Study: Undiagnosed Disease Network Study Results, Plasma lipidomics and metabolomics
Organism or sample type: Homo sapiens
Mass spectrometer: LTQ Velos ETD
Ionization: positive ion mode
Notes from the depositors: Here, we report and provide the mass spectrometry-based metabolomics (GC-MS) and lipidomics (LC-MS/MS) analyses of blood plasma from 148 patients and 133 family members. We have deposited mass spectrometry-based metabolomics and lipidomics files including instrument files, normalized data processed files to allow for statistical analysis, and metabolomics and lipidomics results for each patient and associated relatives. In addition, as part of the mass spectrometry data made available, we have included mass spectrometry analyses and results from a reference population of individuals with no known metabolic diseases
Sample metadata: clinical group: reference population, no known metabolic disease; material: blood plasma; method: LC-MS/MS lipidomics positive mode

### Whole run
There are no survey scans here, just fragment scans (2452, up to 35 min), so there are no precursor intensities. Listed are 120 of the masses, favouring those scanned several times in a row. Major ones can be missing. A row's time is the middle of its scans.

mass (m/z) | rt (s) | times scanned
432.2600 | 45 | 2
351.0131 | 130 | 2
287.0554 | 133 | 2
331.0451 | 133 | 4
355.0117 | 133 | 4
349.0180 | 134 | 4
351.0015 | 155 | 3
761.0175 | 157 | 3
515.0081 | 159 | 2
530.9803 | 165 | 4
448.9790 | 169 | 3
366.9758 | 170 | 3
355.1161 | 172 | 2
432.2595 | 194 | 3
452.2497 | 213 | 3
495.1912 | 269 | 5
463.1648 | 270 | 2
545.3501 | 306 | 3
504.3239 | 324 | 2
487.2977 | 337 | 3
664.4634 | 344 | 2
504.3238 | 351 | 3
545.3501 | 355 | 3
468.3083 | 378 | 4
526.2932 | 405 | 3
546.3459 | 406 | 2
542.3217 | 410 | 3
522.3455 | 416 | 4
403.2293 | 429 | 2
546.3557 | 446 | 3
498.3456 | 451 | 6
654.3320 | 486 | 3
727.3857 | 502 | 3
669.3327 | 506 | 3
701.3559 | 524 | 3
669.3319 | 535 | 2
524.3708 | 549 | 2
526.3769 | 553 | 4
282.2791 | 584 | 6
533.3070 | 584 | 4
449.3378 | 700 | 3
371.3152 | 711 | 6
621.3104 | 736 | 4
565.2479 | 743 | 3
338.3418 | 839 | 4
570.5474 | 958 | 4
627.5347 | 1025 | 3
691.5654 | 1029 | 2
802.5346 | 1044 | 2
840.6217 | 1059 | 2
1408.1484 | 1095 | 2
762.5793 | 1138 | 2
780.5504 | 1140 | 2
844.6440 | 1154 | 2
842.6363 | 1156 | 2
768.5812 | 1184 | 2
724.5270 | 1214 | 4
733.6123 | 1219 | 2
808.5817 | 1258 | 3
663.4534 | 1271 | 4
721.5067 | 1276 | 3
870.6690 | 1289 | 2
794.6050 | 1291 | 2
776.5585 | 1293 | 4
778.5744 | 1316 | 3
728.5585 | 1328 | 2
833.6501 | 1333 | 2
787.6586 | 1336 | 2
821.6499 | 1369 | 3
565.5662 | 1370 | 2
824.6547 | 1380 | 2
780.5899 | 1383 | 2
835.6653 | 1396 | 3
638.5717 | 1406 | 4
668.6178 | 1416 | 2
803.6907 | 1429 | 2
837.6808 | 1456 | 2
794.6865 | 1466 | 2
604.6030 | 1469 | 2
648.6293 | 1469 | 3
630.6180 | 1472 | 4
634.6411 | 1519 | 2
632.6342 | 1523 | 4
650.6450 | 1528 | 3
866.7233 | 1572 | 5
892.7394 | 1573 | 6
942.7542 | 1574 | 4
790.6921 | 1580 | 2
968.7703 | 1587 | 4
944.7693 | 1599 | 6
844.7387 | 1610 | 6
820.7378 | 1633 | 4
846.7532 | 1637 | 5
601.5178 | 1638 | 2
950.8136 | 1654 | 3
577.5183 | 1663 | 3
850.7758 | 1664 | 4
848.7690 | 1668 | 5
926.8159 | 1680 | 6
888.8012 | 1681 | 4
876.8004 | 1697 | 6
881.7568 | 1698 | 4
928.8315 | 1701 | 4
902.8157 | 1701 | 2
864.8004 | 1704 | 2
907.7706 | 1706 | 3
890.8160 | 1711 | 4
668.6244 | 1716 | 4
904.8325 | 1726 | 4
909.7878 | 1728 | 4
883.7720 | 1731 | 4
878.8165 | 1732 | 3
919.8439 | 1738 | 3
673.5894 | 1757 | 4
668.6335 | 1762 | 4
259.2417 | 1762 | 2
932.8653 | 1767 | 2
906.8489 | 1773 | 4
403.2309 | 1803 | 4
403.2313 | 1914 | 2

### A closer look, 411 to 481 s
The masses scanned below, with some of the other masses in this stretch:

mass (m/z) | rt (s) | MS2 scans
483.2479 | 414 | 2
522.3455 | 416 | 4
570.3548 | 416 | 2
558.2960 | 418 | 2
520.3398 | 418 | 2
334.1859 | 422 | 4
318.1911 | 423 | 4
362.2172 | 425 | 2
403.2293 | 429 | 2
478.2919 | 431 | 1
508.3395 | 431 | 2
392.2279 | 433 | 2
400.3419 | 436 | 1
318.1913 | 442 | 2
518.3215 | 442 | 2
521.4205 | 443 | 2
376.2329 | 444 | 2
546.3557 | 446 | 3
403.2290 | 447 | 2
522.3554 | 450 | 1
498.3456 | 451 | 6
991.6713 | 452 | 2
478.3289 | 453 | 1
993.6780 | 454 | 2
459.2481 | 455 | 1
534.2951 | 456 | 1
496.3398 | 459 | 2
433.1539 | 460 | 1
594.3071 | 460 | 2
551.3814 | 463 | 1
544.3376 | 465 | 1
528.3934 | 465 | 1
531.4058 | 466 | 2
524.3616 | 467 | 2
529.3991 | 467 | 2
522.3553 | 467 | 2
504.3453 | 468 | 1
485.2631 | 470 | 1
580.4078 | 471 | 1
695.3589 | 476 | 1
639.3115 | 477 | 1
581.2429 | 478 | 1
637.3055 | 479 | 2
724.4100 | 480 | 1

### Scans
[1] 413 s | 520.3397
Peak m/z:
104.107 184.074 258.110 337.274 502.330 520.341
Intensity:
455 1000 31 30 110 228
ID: LPC 18:2, C26H50NO7P, [M+H]+; lysophosphatidylcholine by its class-specific fragments. The chain is known only by its carbons and double bonds.
Annotated peaks: 520.341 = precursor; 502.330 = C26H49NO6P+ loss of H2O; 184.074 = C5H15NO4P+; 104.107 = C5H14NO+

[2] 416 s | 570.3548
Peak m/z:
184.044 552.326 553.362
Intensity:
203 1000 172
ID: Ion formula probably C30H53NO7P+.

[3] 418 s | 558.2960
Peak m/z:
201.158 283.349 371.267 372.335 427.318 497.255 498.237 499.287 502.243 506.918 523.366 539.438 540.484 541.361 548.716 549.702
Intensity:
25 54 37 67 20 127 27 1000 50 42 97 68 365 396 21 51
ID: Appears at about the same time as scan 1, and together they fit one molecule, C26H50NO7P, as [M+H]+ there and [M+K]+ here. The ion is then C26H50KNO7P+.

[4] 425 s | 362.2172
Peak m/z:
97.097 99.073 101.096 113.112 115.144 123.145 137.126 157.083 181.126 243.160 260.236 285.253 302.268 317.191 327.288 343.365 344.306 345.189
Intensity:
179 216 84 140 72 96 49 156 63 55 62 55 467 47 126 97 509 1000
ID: Composition C17H32NO7+; not identified further. A better scan would help confirm this.

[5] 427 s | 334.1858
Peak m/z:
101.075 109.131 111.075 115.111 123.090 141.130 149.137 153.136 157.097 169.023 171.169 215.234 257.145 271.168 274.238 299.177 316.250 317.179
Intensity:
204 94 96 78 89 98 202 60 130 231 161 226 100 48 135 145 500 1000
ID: Composition C15H28NO7+; not identified further. A better scan would help confirm this.

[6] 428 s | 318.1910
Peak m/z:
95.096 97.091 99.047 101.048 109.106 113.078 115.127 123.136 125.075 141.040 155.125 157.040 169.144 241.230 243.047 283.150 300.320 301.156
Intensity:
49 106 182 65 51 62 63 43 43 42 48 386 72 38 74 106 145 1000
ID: Composition C15H28NO6+; not identified further. A better scan would help confirm this. Some main peaks are unassigned, so the spectrum may be mixed.

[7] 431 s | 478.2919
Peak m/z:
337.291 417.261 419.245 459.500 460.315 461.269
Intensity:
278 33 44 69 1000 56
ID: Composition C23H45NO7P+; not identified further. A better scan would help confirm this. Some main peaks are unassigned, so the spectrum may be mixed.

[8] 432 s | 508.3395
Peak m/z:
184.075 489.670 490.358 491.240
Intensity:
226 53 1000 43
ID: Ion formula probably C25H51NO7P+. Some main peaks are unassigned, so the spectrum may be mixed.

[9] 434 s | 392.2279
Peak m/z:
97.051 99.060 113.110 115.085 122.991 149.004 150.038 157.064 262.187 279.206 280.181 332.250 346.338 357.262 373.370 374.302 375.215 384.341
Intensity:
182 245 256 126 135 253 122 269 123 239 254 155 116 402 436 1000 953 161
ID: Ion formula probably C18H34NO8+. A better scan would help confirm this.

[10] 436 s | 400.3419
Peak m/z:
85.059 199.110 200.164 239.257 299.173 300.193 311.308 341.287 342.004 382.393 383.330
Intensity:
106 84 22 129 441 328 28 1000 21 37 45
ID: Composition C23H46NO4+; not identified further.

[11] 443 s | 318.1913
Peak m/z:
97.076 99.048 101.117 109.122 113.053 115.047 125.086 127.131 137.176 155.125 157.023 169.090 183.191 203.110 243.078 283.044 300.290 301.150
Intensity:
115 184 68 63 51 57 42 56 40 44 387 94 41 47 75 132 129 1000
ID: Composition C15H28NO6+; not identified further. A better scan would help confirm this.

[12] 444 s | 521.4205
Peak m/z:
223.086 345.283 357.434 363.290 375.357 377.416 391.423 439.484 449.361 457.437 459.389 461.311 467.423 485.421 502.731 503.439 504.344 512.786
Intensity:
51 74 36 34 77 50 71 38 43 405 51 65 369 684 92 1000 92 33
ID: Ion formula probably C32H57O5+. A better scan would help confirm this.

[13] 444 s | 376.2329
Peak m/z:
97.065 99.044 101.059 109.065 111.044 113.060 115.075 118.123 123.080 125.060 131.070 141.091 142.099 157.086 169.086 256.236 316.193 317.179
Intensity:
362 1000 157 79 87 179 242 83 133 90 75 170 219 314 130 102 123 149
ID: Candidate ion formulas, none certain: C18H34NO7+, score 0.71. Assuming C18H34NO7+: fragments: 169.086 C9H13O3+, 157.086 C8H13O3+, 141.091 C8H13O2+, 131.070 C6H11O3+, 125.060 C7H9O2+, 123.080 C8H11O+, 115.075 C6H11O2+, 113.060 C6H9O2+, 111.044 C6H7O2+, 109.065 C7H9O+, 101.059 C5H9O2+, 99.044 C5H7O2+, 97.065 C6H9O+. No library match.

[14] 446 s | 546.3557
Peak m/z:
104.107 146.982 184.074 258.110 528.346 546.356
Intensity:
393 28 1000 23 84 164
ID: Likely the lipid LPC 20:3 (C28H52NO7P, [M+H]+). (p = 0.72).
Annotated peaks: 546.356 = precursor; 528.346 = C28H51NO6P+ loss of H2O; 184.074 = C5H15NO4P+; 104.107 = C5H14NO+

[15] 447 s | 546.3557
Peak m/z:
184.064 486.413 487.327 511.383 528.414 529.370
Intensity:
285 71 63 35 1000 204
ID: Composition C28H53NO7P+; not identified further. A better scan would help confirm this. Some main peaks are unassigned, so the spectrum may be mixed.

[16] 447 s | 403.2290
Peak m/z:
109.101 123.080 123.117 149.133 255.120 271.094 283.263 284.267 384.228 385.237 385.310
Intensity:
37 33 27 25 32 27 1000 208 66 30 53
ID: Candidate ion formulas, none certain: C24H35O3S+, score 0.09. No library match.

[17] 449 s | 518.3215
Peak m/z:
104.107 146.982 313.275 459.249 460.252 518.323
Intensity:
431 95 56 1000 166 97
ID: Likely the lipid LPC 16:0 (C24H50NO7P, [M+Na]+). (p = 0.72).
Annotated peaks: 518.323 = precursor; 459.249 = C21H41NaO7P+ loss of C3H9N; 313.275 = C19H37O3+; 146.982 = C2H5NaO4P+; 104.107 = C5H14NO+

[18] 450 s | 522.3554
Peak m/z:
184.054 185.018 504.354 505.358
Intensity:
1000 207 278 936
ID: Ion formula probably C26H53NO7P+. A better scan would help confirm this. Some main peaks are unassigned, so the spectrum may be mixed.

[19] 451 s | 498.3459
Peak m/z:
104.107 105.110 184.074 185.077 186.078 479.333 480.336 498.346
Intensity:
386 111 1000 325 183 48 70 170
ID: Composition C24H51NO7P+; not identified further. (p = 0.93) Class: Glycerophospholipids. What was isolated is the M+2 isotope of that ion.

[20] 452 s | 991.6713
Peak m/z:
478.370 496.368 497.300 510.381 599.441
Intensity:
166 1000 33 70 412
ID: Composition C48H101N2O14P2+; not identified further. A better scan would help confirm this. (p = 0.95).
Annotated peaks: 599.441 = C29H64N2O8P+; 496.368 = C25H56NO4P2+

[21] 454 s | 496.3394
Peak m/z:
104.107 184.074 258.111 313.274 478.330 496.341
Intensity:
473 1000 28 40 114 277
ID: Fragments are those of a lysophosphatidylcholine. Mass fits LPC 16:0, C24H50NO7P, as [M+H]+.
Annotated peaks: 496.341 = precursor; 478.330 = C24H49NO6P+ loss of H2O; 184.074 = C5H15NO4P+; 104.107 = C5H14NO+

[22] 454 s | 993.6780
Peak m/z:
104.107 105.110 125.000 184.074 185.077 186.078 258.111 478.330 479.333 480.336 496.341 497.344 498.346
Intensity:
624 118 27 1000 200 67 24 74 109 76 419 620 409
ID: Ion formula probably C48H101N2O14P2+. What was isolated is the M+2 isotope of that ion. (p = 0.76)

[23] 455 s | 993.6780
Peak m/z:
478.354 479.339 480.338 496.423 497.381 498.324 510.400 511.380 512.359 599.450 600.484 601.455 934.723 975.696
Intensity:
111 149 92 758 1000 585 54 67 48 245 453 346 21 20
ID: Ion formula probably C48H101N2O14P2+. What was isolated is the M+2 isotope of that ion. (p = 0.68)

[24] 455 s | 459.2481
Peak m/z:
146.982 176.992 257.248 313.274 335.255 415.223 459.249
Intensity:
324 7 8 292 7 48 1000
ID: [M+Na]+ of C21H41O7P; a weak lead is C=COP(=O)(O)OCC(O)COC(=O)CCCCCCCCCCCCCCC or something close to it. (p = 0.51). Class: Glycerophospholipids.
Annotated peaks: 459.249 = precursor; 415.223 = C19H37NaO6P+ loss of C2H4O; 313.274 = C19H37O3+ loss of C2H4NaO4P; 146.982 = C2H5NaO4P+
Structure candidates for C21H41O7P [M+Na]+, most likely first: 25% C=COP(=O)(O)OCC(O)COC(=O)CCCCCCCCCCCCCCC; 10% CCCCCCCCCCCCCCCC(=O)OCC(O)COP1(=O)OCCO1 (in silico); 65% something else

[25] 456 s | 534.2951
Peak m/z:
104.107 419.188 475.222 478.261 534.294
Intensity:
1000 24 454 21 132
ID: Elutes with scan 21, and together they fit one molecule, C24H50NO7P, as [M+H]+ there and [M+K]+ here. A weak lead: LPC 16:0, C24H50NO7P, [M+K]+. (p = 0.51).
Annotated peaks: 534.294 = precursor; 475.222 = C21H41KO7P+ loss of C3H9N; 104.107 = C5H14NO+

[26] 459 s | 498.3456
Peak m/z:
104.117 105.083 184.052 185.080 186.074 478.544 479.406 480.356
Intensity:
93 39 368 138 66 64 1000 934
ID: Ion formula probably C24H51NO7P+. What was isolated is the M+2 isotope of that ion.

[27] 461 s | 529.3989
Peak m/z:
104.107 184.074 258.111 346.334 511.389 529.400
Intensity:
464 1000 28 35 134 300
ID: Neutral losses: H2O to 511.389. Candidate ion formulas, none certain: C32H53N2O4+, score 0.76; C25H58N2O7P+, score 0.23. If right, neutral C32H52N2O4, [M+H]+. Assuming C32H53N2O4+: assigned product ions: 511.389 C32H51N2O3+, 104.107 C5H14NO+. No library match.

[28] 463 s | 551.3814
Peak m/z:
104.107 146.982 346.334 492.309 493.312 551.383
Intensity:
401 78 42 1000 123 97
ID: Neutral losses: C3H9N to 492.309. Low-mass fragments fit 104.107 C5H14NO+. No formula scored well. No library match.

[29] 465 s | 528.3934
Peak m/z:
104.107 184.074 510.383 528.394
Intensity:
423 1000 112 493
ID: Neutral losses: H2O to 510.383. Low-mass fragments fit 104.107 C5H14NO+. No formula scored well. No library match.

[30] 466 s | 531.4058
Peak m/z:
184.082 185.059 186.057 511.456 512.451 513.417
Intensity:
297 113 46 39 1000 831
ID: Ion formula probably C33H55O5+. A better scan would help confirm this. Some main peaks are unassigned, so the spectrum may be mixed.

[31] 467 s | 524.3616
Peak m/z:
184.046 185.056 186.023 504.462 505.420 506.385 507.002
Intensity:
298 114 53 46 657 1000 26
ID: Ion formula probably C26H53NO7P+. What was isolated is the M+2 isotope of that ion.

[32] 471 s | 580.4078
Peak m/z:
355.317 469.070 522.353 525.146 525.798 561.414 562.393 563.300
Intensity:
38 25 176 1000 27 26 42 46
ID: Ion formula probably C28H59N3O7P+. A better scan would help confirm this. Some main peaks are unassigned, so the spectrum may be mixed.

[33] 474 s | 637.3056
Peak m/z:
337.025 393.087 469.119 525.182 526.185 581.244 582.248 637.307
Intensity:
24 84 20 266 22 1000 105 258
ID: Ion formula probably C33H51O8P2+. This ion alone may not settle the call. (p = 0.61).
Annotated peaks: 637.307 = precursor; 581.244 = C29H43O8P2+ loss of C4H8; 525.182 = C25H35O8P2+ loss of C8H16; 393.087 = C15H23O8P2+

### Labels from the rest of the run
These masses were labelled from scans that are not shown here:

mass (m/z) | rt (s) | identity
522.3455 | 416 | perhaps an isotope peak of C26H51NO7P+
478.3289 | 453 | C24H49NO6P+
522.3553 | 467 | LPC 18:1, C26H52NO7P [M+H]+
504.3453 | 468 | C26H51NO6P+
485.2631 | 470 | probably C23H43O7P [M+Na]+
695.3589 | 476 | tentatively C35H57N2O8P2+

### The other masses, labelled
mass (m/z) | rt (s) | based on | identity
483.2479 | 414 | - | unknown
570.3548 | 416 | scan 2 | tentatively C30H53NO7P+
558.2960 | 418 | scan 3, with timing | probably [M+K]+ of the molecule that gives 520.3398 (LPC 18:2)
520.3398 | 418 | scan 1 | LPC 18:2, C26H50NO7P [M+H]+
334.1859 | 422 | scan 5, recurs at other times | probably C15H28NO7+ (perhaps background, or a peak's tail)
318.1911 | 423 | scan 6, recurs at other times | probably C15H28NO6+ (the spectrum may be mixed) (perhaps background, or a peak's tail)
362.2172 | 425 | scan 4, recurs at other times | probably C17H32NO7+ (perhaps background, or a peak's tail)
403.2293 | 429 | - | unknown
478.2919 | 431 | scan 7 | probably C23H45NO7P+ (the spectrum may be mixed)
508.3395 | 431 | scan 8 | tentatively C25H51NO7P+ (the spectrum may be mixed)
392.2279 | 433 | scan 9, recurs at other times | tentatively C18H34NO8+ (perhaps background, or a peak's tail)
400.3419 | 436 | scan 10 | probably C23H46NO4+
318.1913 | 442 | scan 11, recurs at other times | probably C15H28NO6+ (perhaps background, or a peak's tail)
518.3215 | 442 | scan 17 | likely LPC 16:0, C24H50NO7P [M+Na]+
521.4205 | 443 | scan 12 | tentatively C32H57O5+
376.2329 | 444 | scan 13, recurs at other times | unknown (perhaps background, or a peak's tail)
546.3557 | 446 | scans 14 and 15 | likely LPC 20:3, C28H52NO7P [M+H]+
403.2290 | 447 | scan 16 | unknown
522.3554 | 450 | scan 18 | tentatively C26H53NO7P+ (the spectrum may be mixed)
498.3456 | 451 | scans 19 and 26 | perhaps an isotope peak of C24H51NO7P+
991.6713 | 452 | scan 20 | probably C48H101N2O14P2+
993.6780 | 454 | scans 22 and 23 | perhaps an isotope peak of C48H101N2O14P2+
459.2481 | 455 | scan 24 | tentatively C=COP(=O)(O)OCC(O)COC(=O)CCCCCCCCCCCCCCC or an isomer, C21H41O7P [M+Na]+
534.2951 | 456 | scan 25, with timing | probably [M+K]+ of the molecule that gives 496.3398 (LPC 16:0)
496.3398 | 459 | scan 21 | LPC 16:0, C24H50NO7P [M+H]+
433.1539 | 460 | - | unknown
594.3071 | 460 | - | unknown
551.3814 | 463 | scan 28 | unknown
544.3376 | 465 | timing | probably [M+Na]+ of the molecule that gives 522.3553 (LPC 18:1)
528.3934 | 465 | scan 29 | unknown
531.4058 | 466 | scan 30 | tentatively C33H55O5+ (the spectrum may be mixed)
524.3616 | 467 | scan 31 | perhaps an isotope peak of C26H53NO7P+
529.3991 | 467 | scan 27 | unknown
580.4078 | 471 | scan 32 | tentatively C28H59N3O7P+ (the spectrum may be mixed)
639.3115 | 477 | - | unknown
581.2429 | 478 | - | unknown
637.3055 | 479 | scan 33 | tentatively C33H51O8P2+
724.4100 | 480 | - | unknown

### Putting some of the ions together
- At 418 s, 2 masses probably come from one molecule, LPC 18:2 (C26H50NO7P): 520.3398 [M+H]+ and 558.2960 [M+K]+.
- At 459 s, 2 masses probably come from one molecule, LPC 16:0 (C24H50NO7P): 496.3398 [M+H]+ and 534.2951 [M+K]+.
- At 467 s, 2 masses probably come from one molecule, LPC 18:1 (C26H52NO7P): 522.3553 [M+H]+ and 544.3376 [M+Na]+.